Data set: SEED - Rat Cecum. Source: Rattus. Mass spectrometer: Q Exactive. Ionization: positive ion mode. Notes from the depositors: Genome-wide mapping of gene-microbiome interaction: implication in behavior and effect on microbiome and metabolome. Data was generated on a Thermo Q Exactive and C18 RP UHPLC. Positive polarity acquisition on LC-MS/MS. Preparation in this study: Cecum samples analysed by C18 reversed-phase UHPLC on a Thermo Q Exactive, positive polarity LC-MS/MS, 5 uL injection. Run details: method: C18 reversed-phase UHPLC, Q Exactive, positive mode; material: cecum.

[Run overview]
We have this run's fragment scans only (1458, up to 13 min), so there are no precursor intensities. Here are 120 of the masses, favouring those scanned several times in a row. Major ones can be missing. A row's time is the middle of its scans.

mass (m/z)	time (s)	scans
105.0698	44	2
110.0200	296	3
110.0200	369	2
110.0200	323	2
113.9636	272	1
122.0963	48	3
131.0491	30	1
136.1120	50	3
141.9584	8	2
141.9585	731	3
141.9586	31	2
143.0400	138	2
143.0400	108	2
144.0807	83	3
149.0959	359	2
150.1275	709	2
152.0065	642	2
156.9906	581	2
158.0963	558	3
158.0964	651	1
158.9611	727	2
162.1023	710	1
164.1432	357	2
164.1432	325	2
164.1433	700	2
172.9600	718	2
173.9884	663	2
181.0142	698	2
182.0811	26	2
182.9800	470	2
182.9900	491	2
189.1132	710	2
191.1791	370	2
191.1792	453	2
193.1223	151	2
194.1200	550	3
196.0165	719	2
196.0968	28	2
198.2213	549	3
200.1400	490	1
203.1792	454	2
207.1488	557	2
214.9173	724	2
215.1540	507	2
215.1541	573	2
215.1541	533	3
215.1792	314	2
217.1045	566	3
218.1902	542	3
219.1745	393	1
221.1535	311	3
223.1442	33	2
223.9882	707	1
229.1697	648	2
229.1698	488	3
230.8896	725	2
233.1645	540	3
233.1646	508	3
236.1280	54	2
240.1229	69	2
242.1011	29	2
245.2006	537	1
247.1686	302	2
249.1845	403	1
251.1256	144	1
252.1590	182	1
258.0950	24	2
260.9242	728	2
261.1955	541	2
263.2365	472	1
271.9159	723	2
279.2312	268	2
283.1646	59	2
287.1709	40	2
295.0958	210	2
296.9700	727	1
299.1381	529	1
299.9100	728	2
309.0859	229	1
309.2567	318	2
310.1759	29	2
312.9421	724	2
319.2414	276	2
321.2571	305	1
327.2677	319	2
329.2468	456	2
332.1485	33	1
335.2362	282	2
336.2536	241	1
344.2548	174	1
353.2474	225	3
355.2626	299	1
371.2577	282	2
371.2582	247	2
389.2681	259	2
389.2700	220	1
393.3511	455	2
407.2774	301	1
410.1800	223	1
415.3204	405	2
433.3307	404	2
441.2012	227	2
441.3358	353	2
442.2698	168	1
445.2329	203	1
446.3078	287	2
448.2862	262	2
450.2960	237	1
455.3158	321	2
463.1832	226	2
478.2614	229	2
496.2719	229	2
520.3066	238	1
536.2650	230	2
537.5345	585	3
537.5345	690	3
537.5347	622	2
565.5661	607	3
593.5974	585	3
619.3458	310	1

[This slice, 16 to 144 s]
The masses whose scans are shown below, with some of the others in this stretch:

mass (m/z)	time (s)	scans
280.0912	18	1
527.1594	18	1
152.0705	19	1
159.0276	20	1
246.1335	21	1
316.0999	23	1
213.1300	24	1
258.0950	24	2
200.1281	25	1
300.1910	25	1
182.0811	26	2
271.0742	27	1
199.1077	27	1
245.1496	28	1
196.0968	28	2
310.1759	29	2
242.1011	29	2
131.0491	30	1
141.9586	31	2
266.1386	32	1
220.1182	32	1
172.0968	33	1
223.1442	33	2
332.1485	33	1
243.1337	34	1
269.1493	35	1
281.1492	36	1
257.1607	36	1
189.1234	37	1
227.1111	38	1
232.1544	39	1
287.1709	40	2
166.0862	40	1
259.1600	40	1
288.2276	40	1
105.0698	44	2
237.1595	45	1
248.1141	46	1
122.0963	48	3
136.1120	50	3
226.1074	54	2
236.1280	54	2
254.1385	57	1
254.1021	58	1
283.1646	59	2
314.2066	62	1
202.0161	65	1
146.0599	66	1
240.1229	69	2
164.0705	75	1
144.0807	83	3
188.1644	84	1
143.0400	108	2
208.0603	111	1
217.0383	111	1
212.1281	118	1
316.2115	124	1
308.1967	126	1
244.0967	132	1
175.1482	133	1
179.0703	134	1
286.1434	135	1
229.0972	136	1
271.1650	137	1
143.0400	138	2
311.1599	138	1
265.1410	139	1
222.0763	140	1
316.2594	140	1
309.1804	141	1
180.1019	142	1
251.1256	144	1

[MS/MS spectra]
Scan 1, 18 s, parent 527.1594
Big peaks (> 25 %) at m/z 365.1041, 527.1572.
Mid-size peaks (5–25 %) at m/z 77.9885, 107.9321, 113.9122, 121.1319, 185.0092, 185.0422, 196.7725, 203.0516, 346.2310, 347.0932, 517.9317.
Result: The ion is C18H32NaO16+. (p = 0.91).
Fragment ions: 185.0422 = C6H10NaO5+; 203.0516 = C6H12NaO6+; 347.0932 = C12H20NaO10+; 365.1041 = C12H22NaO11+; 527.1572 = C18H32NaO16+ precursor

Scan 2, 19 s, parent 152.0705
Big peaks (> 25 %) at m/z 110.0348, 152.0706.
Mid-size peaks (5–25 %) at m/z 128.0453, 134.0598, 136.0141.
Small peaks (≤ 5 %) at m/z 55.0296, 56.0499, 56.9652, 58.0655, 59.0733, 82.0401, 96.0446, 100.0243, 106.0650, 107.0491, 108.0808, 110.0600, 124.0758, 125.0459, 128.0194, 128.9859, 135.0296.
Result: Tentative composition C8H10NO2+.

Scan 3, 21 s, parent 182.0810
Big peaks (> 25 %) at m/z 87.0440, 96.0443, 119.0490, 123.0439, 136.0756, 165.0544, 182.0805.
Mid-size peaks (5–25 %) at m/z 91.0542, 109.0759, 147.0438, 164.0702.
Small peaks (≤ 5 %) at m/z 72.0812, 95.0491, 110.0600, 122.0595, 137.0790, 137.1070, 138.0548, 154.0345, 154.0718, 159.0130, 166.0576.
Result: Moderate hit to Tyrosine, NC(Cc1ccc(O)cc1)C(=O)O; C9H11NO3 as [M+H]+. The formula is firmer than the structure.
Fragment ions: 91.0542 = C7H7+; 95.0491 = C6H7O+; 119.0490 = C8H7O+; 123.0439 = C7H7O2+; 136.0756 = C8H10NO+; 147.0438 = C9H7O2+; 165.0544 = C9H9O3+; 182.0805 = C9H12NO3+ precursor

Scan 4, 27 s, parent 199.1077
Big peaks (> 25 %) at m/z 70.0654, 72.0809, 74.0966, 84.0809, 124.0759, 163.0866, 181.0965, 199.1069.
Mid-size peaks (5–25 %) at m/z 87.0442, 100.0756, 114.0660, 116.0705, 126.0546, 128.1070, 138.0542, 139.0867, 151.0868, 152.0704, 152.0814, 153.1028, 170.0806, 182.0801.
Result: Comes out with scan 3, and together they fit one molecule, C9H11NO3, as [M+H]+ there and [M+NH4]+ here. The ion is then C9H15N2O3+.
Fragment ions: 70.0654 = C4H8N+; 72.0809 = C4H10N+; 74.0966 = C4H12N+; 84.0809 = C5H10N+; 87.0442 = C4H7O2+; 100.0756 = C5H10NO+; 116.0705 = C5H10NO2+; 124.0759 = C7H10NO+; 126.0546 = C6H8NO2+; 128.1070 = C7H14NO+; 138.0542 = C7H8NO2+; 139.0867 = C7H11N2O+; 151.0868 = C8H11N2O+; 152.0704 = C8H10NO2+; 153.1028 = C8H13N2O+; 163.0866 = C9H11N2O+; 170.0806 = C8H12NO3+; 181.0965 = C9H13N2O2+; 182.0801 = C9H12NO3+; 199.1069 = C9H15N2O3+ precursor

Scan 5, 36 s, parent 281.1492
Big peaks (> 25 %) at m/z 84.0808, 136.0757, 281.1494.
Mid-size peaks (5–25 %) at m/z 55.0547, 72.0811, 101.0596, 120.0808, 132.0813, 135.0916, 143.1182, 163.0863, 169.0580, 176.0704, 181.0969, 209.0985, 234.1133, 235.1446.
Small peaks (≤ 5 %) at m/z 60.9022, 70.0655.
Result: C14H21N2O4+; most likely C14H20N2O4 as [M+H]+. No structure assigned. (p = 0.71).
Fragment ions: 55.0547 = C4H7+; 70.0655 = C4H8N+; 72.0811 = C4H10N+; 84.0808 = C5H10N+; 101.0596 = C5H9O2+; 120.0808 = C8H10N+; 132.0813 = C9H10N+; 135.0916 = C8H11N2+; 136.0757 = C8H10NO+; 143.1182 = C7H15N2O+; 163.0863 = C9H11N2O+; 176.0704 = C10H10NO2+; 181.0969 = C9H13N2O2+; 234.1133 = C13H16NO3+; 235.1446 = C13H19N2O2+; 281.1494 = C14H21N2O4+ precursor
Ranked candidates for C14H20N2O4 [M+H]+: 2-(5-aminopentanoylamino)-3-(4-hydroxyphenyl)propanoic acid, NCCCCC(=O)NC(Cc1ccc(O)cc1)C(=O)O (31%); Val-Tyr, CC(C)C(N)C(=O)NC(Cc1ccc(O)cc1)C(=O)O (8%); other (61%)

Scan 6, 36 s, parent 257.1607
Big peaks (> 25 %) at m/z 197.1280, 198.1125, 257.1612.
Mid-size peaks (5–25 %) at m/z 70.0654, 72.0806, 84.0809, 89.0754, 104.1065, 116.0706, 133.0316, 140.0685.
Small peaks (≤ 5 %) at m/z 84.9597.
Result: C11H21N4O3+; most likely C11H20N4O3 as [M+H]+. No structure assigned. (p = 0.95). Class: Carboxylic acids and derivatives.
Fragment ions: 70.0654 = C4H8N+; 72.0806 = C4H10N+; 84.0809 = C5H10N+; 104.1065 = C5H14NO+; 116.0706 = C5H10NO2+; 140.0685 = C5H8N4O+•; 197.1280 = C10H17N2O2+; 198.1125 = C10H16NO3+; 257.1612 = C11H21N4O3+ precursor
Ranked candidates for C11H20N4O3 [M+H]+: N=C(N)NCCCCC(=O)N1CCCC1C(=O)O (in silico) (16%); other (84%)

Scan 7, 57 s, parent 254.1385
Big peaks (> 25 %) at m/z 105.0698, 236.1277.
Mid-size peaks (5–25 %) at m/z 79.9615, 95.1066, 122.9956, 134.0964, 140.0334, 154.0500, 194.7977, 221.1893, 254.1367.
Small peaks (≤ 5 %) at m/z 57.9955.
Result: C13H20NO4+; most likely C13H19NO4 as [M+H]+. No structure assigned. (p = 0.95).
Fragment ions: 105.0698 = C8H9+; 134.0964 = C9H12N+; 140.0334 = C6H6NO3+; 154.0500 = C7H8NO3+; 236.1277 = C13H18NO3+; 254.1367 = C13H20NO4+ precursor

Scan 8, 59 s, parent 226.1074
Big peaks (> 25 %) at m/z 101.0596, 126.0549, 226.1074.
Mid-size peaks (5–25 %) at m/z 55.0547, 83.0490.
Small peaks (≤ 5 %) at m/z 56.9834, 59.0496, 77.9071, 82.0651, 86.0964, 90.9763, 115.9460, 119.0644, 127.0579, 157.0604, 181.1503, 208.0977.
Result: Tentative composition C11H16NO4+. (p = 0.63).
Fragment ions: 55.0547 = C4H7+; 83.0490 = C5H7O+; 101.0596 = C5H9O2+; 126.0549 = C6H8NO2+; 226.1074 = C11H16NO4+ precursor
Ranked candidates for C11H15NO4 [M+H]+: 5-(3-hydroxy-2-methyl-4-oxo-1-pyridinyl)pentanoic acid, Cc1c(O)c(=O)ccn1CCCCC(=O)O (35%); other (65%)

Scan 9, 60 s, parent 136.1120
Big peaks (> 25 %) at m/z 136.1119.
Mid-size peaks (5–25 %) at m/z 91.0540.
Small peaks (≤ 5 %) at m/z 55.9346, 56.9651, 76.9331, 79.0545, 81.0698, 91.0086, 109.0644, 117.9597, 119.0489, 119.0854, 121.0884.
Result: The ion is C9H14N+. (p = 1.00).
Fragment ions: 79.0545 = C6H7+; 81.0698 = C6H9+; 91.0540 = C7H7+; 119.0854 = C9H11+; 121.0884 = C8H11N+•; 136.1119 = C9H14N+ precursor

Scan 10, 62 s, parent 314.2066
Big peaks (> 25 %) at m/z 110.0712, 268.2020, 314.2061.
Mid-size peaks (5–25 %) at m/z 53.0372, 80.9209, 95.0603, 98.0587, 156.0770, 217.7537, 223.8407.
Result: The ion is C15H28N3O4+. (p = 0.99).
Fragment ions: 95.0603 = C5H7N2+; 110.0712 = C5H8N3+; 156.0770 = C6H10N3O2+; 268.2020 = C14H26N3O2+; 314.2061 = C15H28N3O4+ precursor

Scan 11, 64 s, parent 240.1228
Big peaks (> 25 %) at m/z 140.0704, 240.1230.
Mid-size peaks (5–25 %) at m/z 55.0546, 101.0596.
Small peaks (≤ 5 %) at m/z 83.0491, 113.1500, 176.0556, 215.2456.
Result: The ion is C12H18NO4+. (p = 0.99).
Fragment ions: 55.0546 = C4H7+; 83.0491 = C5H7O+; 101.0596 = C5H9O2+; 140.0704 = C7H10NO2+; 240.1230 = C12H18NO4+ precursor
Ranked candidates for C12H17NO4 [M+H]+: CCc1c(O)c(=O)ccn1CCCCC(=O)O (in silico) (17%); other (83%)

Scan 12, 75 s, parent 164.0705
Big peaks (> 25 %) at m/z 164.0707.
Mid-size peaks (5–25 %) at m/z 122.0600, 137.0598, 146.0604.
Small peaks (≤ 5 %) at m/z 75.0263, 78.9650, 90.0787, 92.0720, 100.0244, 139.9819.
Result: C9H10NO2+; most likely C9H9NO2 as [M+H]+. No structure assigned. (p = 0.95).
Fragment ions: 122.0600 = C7H8NO+; 137.0598 = C8H9O2+; 146.0604 = C9H8NO+; 164.0707 = C9H10NO2+ precursor
Ranked candidates for C9H9NO2 [M+H]+: 4,5,6,7-tetrahydroisoquinoline-3,8-dione, O=C1CC2=C(C=N1)C(=O)CCC2 (11%); 2-acetyl-5-aminobenzaldehyde, CC(=O)c1ccc(N)cc1C=O (8%); 3-(2-methyl-6-oxo-1H-pyridin-3-yl)prop-2-enal, Cc1[nH]c(=O)ccc1C=CC=O (8%); 2-hydroxy-2-(4-methoxyphenyl)acetonitrile, COc1ccc(C(O)C#N)cc1 (6%); other (67%)

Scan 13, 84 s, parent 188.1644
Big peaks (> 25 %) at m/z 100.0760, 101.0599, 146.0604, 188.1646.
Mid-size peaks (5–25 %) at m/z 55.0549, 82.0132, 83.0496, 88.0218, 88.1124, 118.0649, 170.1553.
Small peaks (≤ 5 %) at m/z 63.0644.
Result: C10H22NO2+; most likely C10H21NO2 as [M+H]+. No structure assigned. (p = 0.98).
Fragment ions: 55.0549 = C4H7+; 83.0496 = C5H7O+; 88.1124 = C5H14N+; 100.0760 = C5H10NO+; 101.0599 = C5H9O2+; 188.1646 = C10H22NO2+ precursor

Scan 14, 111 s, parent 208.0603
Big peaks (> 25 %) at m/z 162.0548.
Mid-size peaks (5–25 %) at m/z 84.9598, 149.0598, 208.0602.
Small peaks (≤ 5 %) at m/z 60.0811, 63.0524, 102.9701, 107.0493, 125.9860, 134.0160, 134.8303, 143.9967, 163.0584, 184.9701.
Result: C10H10NO4+; most likely C10H9NO4 as [M+H]+. No structure assigned. (p = 0.91).
Fragment ions: 149.0598 = C9H9O2+; 162.0548 = C9H8NO2+; 208.0602 = C10H10NO4+ precursor

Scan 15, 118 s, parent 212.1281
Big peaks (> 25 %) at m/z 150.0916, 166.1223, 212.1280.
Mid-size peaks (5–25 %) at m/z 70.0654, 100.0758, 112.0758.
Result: The ion is C11H18NO3+. (p = 0.98).
Fragment ions: 70.0654 = C4H8N+; 100.0758 = C5H10NO+; 112.0758 = C6H10NO+; 150.0916 = C9H12NO+; 166.1223 = C10H16NO+; 212.1280 = C11H18NO3+ precursor

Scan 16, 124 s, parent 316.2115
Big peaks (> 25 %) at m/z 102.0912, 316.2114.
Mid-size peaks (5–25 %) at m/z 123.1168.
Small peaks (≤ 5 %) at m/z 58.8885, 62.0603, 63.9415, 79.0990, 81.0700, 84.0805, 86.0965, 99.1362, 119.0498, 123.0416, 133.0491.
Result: C16H30NO5+; most likely C16H29NO5 as [M+H]+. No structure assigned. (p = 0.95). Class: Fatty Acyls.
Fragment ions: 62.0603 = C2H8NO+; 81.0700 = C6H9+; 84.0805 = C5H10N+; 86.0965 = C5H12N+; 102.0912 = C5H12NO+; 123.1168 = C9H15+; 316.2114 = C16H30NO5+ precursor
Ranked candidates for C16H29NO5 [M+H]+: COC(=O)CCC(=O)OCCN1C(C)(C)CC(O)CC1(C)C (10%); CC1(C)CC(OC(=O)CCCC(=O)O)CC(C)(C)N1CCO (in silico) (4%); COC(=O)CCC(=O)OC1CC(C)(C)N(CCO)C(C)(C)C1 (in silico) (4%); other (82%)

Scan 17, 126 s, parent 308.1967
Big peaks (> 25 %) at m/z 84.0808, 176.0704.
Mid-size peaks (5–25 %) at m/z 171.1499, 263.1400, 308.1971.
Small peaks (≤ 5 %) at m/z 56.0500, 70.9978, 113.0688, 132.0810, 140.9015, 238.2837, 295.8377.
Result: The ion is C16H26N3O3+. (p = 0.98).
Fragment ions: 84.0808 = C5H10N+; 132.0810 = C9H10N+; 171.1499 = C9H19N2O+; 176.0704 = C10H10NO2+; 263.1400 = C14H19N2O3+; 308.1971 = C16H26N3O3+ precursor

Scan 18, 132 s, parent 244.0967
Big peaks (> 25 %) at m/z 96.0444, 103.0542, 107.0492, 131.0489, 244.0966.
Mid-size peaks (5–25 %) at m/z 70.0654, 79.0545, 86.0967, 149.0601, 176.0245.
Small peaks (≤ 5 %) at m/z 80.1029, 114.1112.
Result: The ion is C14H14NO3+. (p = 0.94). Class: Phenylpropanoic acids.
Fragment ions: 70.0654 = C4H8N+; 79.0545 = C6H7+; 96.0444 = C5H6NO+; 103.0542 = C8H7+; 107.0492 = C7H7O+; 131.0489 = C9H7O+; 149.0601 = C9H9O2+; 244.0966 = C14H14NO3+ precursor

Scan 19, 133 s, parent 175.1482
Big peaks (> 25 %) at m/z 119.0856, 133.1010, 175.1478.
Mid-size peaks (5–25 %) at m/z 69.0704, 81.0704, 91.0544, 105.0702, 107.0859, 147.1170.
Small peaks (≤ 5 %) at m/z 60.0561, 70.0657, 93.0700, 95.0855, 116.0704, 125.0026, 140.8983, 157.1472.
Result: The ion is C13H19+. (p = 1.00).
Fragment ions: 69.0704 = C5H9+; 81.0704 = C6H9+; 91.0544 = C7H7+; 93.0700 = C7H9+; 95.0855 = C7H11+; 105.0702 = C8H9+; 107.0859 = C8H11+; 119.0856 = C9H11+; 133.1010 = C10H13+; 147.1170 = C11H15+; 175.1478 = C13H19+ precursor
Ranked candidates for C13H20O [M+H-H2O]+: 2,5,5-trimethyl-1,3,6,7-tetrahydronaphthalen-2-ol, CC1(O)CC=C2C(=CCCC2(C)C)C1 (12%); CC1=CC2=CC(O)CC(C)(C)C2CC1 (in silico) (3%); other (85%)

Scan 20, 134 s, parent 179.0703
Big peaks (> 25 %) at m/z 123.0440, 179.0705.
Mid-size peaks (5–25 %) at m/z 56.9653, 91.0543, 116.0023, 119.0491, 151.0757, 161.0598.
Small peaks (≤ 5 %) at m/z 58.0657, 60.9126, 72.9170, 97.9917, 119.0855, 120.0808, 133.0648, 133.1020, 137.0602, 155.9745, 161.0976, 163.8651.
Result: C10H11O3+; most likely C10H10O3 as [M+H]+. No structure assigned. (p = 0.91).
Fragment ions: 91.0543 = C7H7+; 119.0491 = C8H7O+; 123.0440 = C7H7O2+; 133.0648 = C9H9O+; 137.0602 = C8H9O2+; 151.0757 = C9H11O2+; 161.0598 = C10H9O2+; 179.0705 = C10H11O3+ precursor
Ranked candidates for C10H10O3 [M+H]+: 5,6-dihydroxy-2-methyl-2,3-dihydroinden-1-one, CC1Cc2cc(O)c(O)cc2C1=O (17%); 3-(3,4-dihydroxyphenyl)-2-methylprop-2-enal, CC(C=O)=Cc1ccc(O)c(O)c1 (4%); 6,7-dihydroxy-3,4-dihydro-2H-naphthalen-1-one, O=C1CCCc2cc(O)c(O)cc21 (3%); other (76%)

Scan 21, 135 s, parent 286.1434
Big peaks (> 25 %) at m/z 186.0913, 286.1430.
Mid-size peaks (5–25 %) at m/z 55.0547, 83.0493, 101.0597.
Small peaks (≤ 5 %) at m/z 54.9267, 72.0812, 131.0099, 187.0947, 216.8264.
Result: The ion is C17H20NO3+. (p = 1.00).
Fragment ions: 55.0547 = C4H7+; 72.0812 = C4H10N+; 83.0493 = C5H7O+; 101.0597 = C5H9O2+; 186.0913 = C12H12NO+; 286.1430 = C17H20NO3+ precursor

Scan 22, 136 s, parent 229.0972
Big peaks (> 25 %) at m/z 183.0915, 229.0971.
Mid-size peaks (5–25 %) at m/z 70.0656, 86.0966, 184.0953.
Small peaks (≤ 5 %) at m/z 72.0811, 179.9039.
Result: Tentative composition C13H13N2O2+. (p = 0.76).
Fragment ions: 70.0656 = C4H8N+; 183.0915 = C12H11N2+; 229.0971 = C13H13N2O2+ precursor
Ranked candidates for C13H12N2O2 [M+H]+: CC1=NC(C(=O)O)Cc2c1[nH]c1ccccc21 (32%); other (68%)

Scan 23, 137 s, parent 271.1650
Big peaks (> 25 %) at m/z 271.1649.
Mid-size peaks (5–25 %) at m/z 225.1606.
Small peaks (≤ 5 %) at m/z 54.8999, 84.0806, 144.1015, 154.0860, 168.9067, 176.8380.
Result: C13H23N2O4+; most likely C13H22N2O4 as [M+H]+. No structure assigned. (p = 0.71). Class: Carboxylic acids and derivatives.
Fragment ions: 84.0806 = C5H10N+; 144.1015 = C7H14NO2+; 154.0860 = C8H12NO2+; 225.1606 = C12H21N2O2+; 271.1649 = C13H23N2O4+ precursor

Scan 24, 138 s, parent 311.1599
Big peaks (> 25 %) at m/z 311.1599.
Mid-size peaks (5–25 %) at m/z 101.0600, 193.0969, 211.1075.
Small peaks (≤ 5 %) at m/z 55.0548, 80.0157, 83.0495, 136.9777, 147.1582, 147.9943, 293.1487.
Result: Tentative composition C15H23N2O5+. (p = 0.68).
Fragment ions: 55.0548 = C4H7+; 83.0495 = C5H7O+; 101.0600 = C5H9O2+; 193.0969 = C10H13N2O2+; 211.1075 = C10H15N2O3+; 293.1487 = C15H21N2O4+; 311.1599 = C15H23N2O5+ precursor
Ranked candidates for C15H22N2O5 [M+H]+: 5-[[3-(4-carboxybutoxy)-2-pyridinyl]amino]pentanoic acid, O=C(O)CCCCNc1ncccc1OCCCCC(=O)O (31%); O=C(O)CCCCN(CCCCC(=O)O)c1ncccc1O (in silico) (3%); other (66%)

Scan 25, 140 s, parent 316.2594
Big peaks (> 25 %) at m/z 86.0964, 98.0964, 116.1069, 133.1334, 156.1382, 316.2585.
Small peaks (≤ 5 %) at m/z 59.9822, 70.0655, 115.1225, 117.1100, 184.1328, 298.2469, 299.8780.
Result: Formula only (level 4): C16H33N3O3, [M+H]+.
Fragment ions: 86.0964 = C5H12N+; 98.0964 = C6H12N+; 116.1069 = C6H14NO+; 133.1334 = C6H17N2O+; 156.1382 = C9H18NO+; 316.2585 = C16H34N3O3+ precursor

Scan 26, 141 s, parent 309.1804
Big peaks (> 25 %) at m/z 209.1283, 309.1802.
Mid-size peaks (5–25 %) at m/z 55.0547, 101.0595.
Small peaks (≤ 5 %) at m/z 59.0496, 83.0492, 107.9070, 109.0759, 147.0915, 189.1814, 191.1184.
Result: Tentative composition C16H25N2O4+. (p = 0.58).
Fragment ions: 55.0547 = C4H7+; 101.0595 = C5H9O2+; 109.0759 = C6H9N2+; 147.0915 = C9H11N2+; 209.1283 = C11H17N2O2+; 309.1802 = C16H25N2O4+ precursor

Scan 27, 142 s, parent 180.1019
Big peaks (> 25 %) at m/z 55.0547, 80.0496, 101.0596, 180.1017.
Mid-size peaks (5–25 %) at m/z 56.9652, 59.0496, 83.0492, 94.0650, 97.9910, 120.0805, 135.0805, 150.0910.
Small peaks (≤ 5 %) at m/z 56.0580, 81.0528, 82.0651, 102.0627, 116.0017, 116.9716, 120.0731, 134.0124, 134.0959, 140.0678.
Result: The ion is C10H14NO2+. (p = 1.00).
Fragment ions: 55.0547 = C4H7+; 59.0496 = C3H7O+; 80.0496 = C5H6N+; 83.0492 = C5H7O+; 94.0650 = C6H8N+; 101.0596 = C5H9O2+; 120.0805 = C8H10N+; 135.0805 = C9H11O+; 150.0910 = C9H12NO+; 180.1017 = C10H14NO2+ precursor
Ranked candidates for C10H14NO2 [M]+: carboxybutylpyridinium, O=C(O)CCCC[n+]1ccccc1 (29%); other (71%)

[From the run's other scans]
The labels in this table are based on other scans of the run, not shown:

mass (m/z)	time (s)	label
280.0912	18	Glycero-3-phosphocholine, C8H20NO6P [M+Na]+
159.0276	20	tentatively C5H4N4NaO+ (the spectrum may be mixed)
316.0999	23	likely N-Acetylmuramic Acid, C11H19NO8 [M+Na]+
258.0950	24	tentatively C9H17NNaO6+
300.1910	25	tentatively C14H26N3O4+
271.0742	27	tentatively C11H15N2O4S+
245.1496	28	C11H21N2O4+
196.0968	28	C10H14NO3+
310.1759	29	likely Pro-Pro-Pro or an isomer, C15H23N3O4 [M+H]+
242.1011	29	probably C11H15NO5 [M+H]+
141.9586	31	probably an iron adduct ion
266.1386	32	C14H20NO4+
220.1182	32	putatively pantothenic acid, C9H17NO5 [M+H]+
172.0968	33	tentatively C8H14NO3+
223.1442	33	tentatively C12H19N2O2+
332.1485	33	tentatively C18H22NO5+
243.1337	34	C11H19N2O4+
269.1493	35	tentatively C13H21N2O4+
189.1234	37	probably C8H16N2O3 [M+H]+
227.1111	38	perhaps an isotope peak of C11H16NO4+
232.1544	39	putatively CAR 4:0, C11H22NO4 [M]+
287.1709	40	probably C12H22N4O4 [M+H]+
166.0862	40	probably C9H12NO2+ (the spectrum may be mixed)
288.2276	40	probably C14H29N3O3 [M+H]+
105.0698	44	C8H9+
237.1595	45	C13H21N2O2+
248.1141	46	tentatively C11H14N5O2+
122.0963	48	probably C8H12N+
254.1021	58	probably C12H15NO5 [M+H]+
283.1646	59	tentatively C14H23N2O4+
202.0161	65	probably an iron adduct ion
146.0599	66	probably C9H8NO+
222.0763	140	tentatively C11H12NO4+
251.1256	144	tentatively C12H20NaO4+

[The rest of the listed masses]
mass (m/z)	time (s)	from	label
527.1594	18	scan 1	C18H32NaO16+
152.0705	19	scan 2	tentatively C8H10NO2+
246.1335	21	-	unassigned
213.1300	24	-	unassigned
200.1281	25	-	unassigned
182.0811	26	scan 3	tentatively Tyrosine or an isomer, C9H11NO3 [M+H]+
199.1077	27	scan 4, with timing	probably [M+NH4]+ of the molecule that gives 182.0811 (tentatively Tyrosine or an isomer)
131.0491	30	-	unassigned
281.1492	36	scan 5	probably C14H20N2O4 [M+H]+
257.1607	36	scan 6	probably C11H20N4O3 [M+H]+
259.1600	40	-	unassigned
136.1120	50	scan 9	C9H14N+
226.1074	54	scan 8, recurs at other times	tentatively C11H16NO4+ (perhaps background, or a peak's tail)
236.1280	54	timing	probably [M+H-H2O]+ of the molecule that gives 254.1385 (C13H19NO4)
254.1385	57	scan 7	probably C13H19NO4 [M+H]+
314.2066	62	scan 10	C15H28N3O4+
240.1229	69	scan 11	C12H18NO4+
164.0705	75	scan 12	probably C9H9NO2 [M+H]+
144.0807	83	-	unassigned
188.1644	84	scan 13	probably C10H21NO2 [M+H]+
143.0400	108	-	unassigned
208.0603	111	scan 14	probably C10H9NO4 [M+H]+
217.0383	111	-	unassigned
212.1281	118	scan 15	C11H18NO3+
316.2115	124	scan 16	probably C16H29NO5 [M+H]+
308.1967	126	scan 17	C16H26N3O3+
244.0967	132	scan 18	C14H14NO3+
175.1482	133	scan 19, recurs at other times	C13H19+ (perhaps background, or a peak's tail)
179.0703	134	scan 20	probably C10H10O3 [M+H]+
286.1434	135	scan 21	C17H20NO3+
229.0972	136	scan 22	tentatively C13H13N2O2+
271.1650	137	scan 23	probably C13H22N2O4 [M+H]+
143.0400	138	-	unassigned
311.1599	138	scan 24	tentatively C15H23N2O5+
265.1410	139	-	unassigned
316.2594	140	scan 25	probably C16H33N3O3 [M+H]+
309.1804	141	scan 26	tentatively C16H25N2O4+
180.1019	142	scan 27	C10H14NO2+

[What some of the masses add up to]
- At 26 s, 2 masses probably come from one molecule, tentatively Tyrosine or an isomer (C9H11NO3): 182.0811 [M+H]+ and 199.1077 [M+NH4]+.
- At 57 s, 2 masses probably come from one molecule, C13H19NO4: 254.1385 [M+H]+ and 236.1280 [M+H-H2O]+.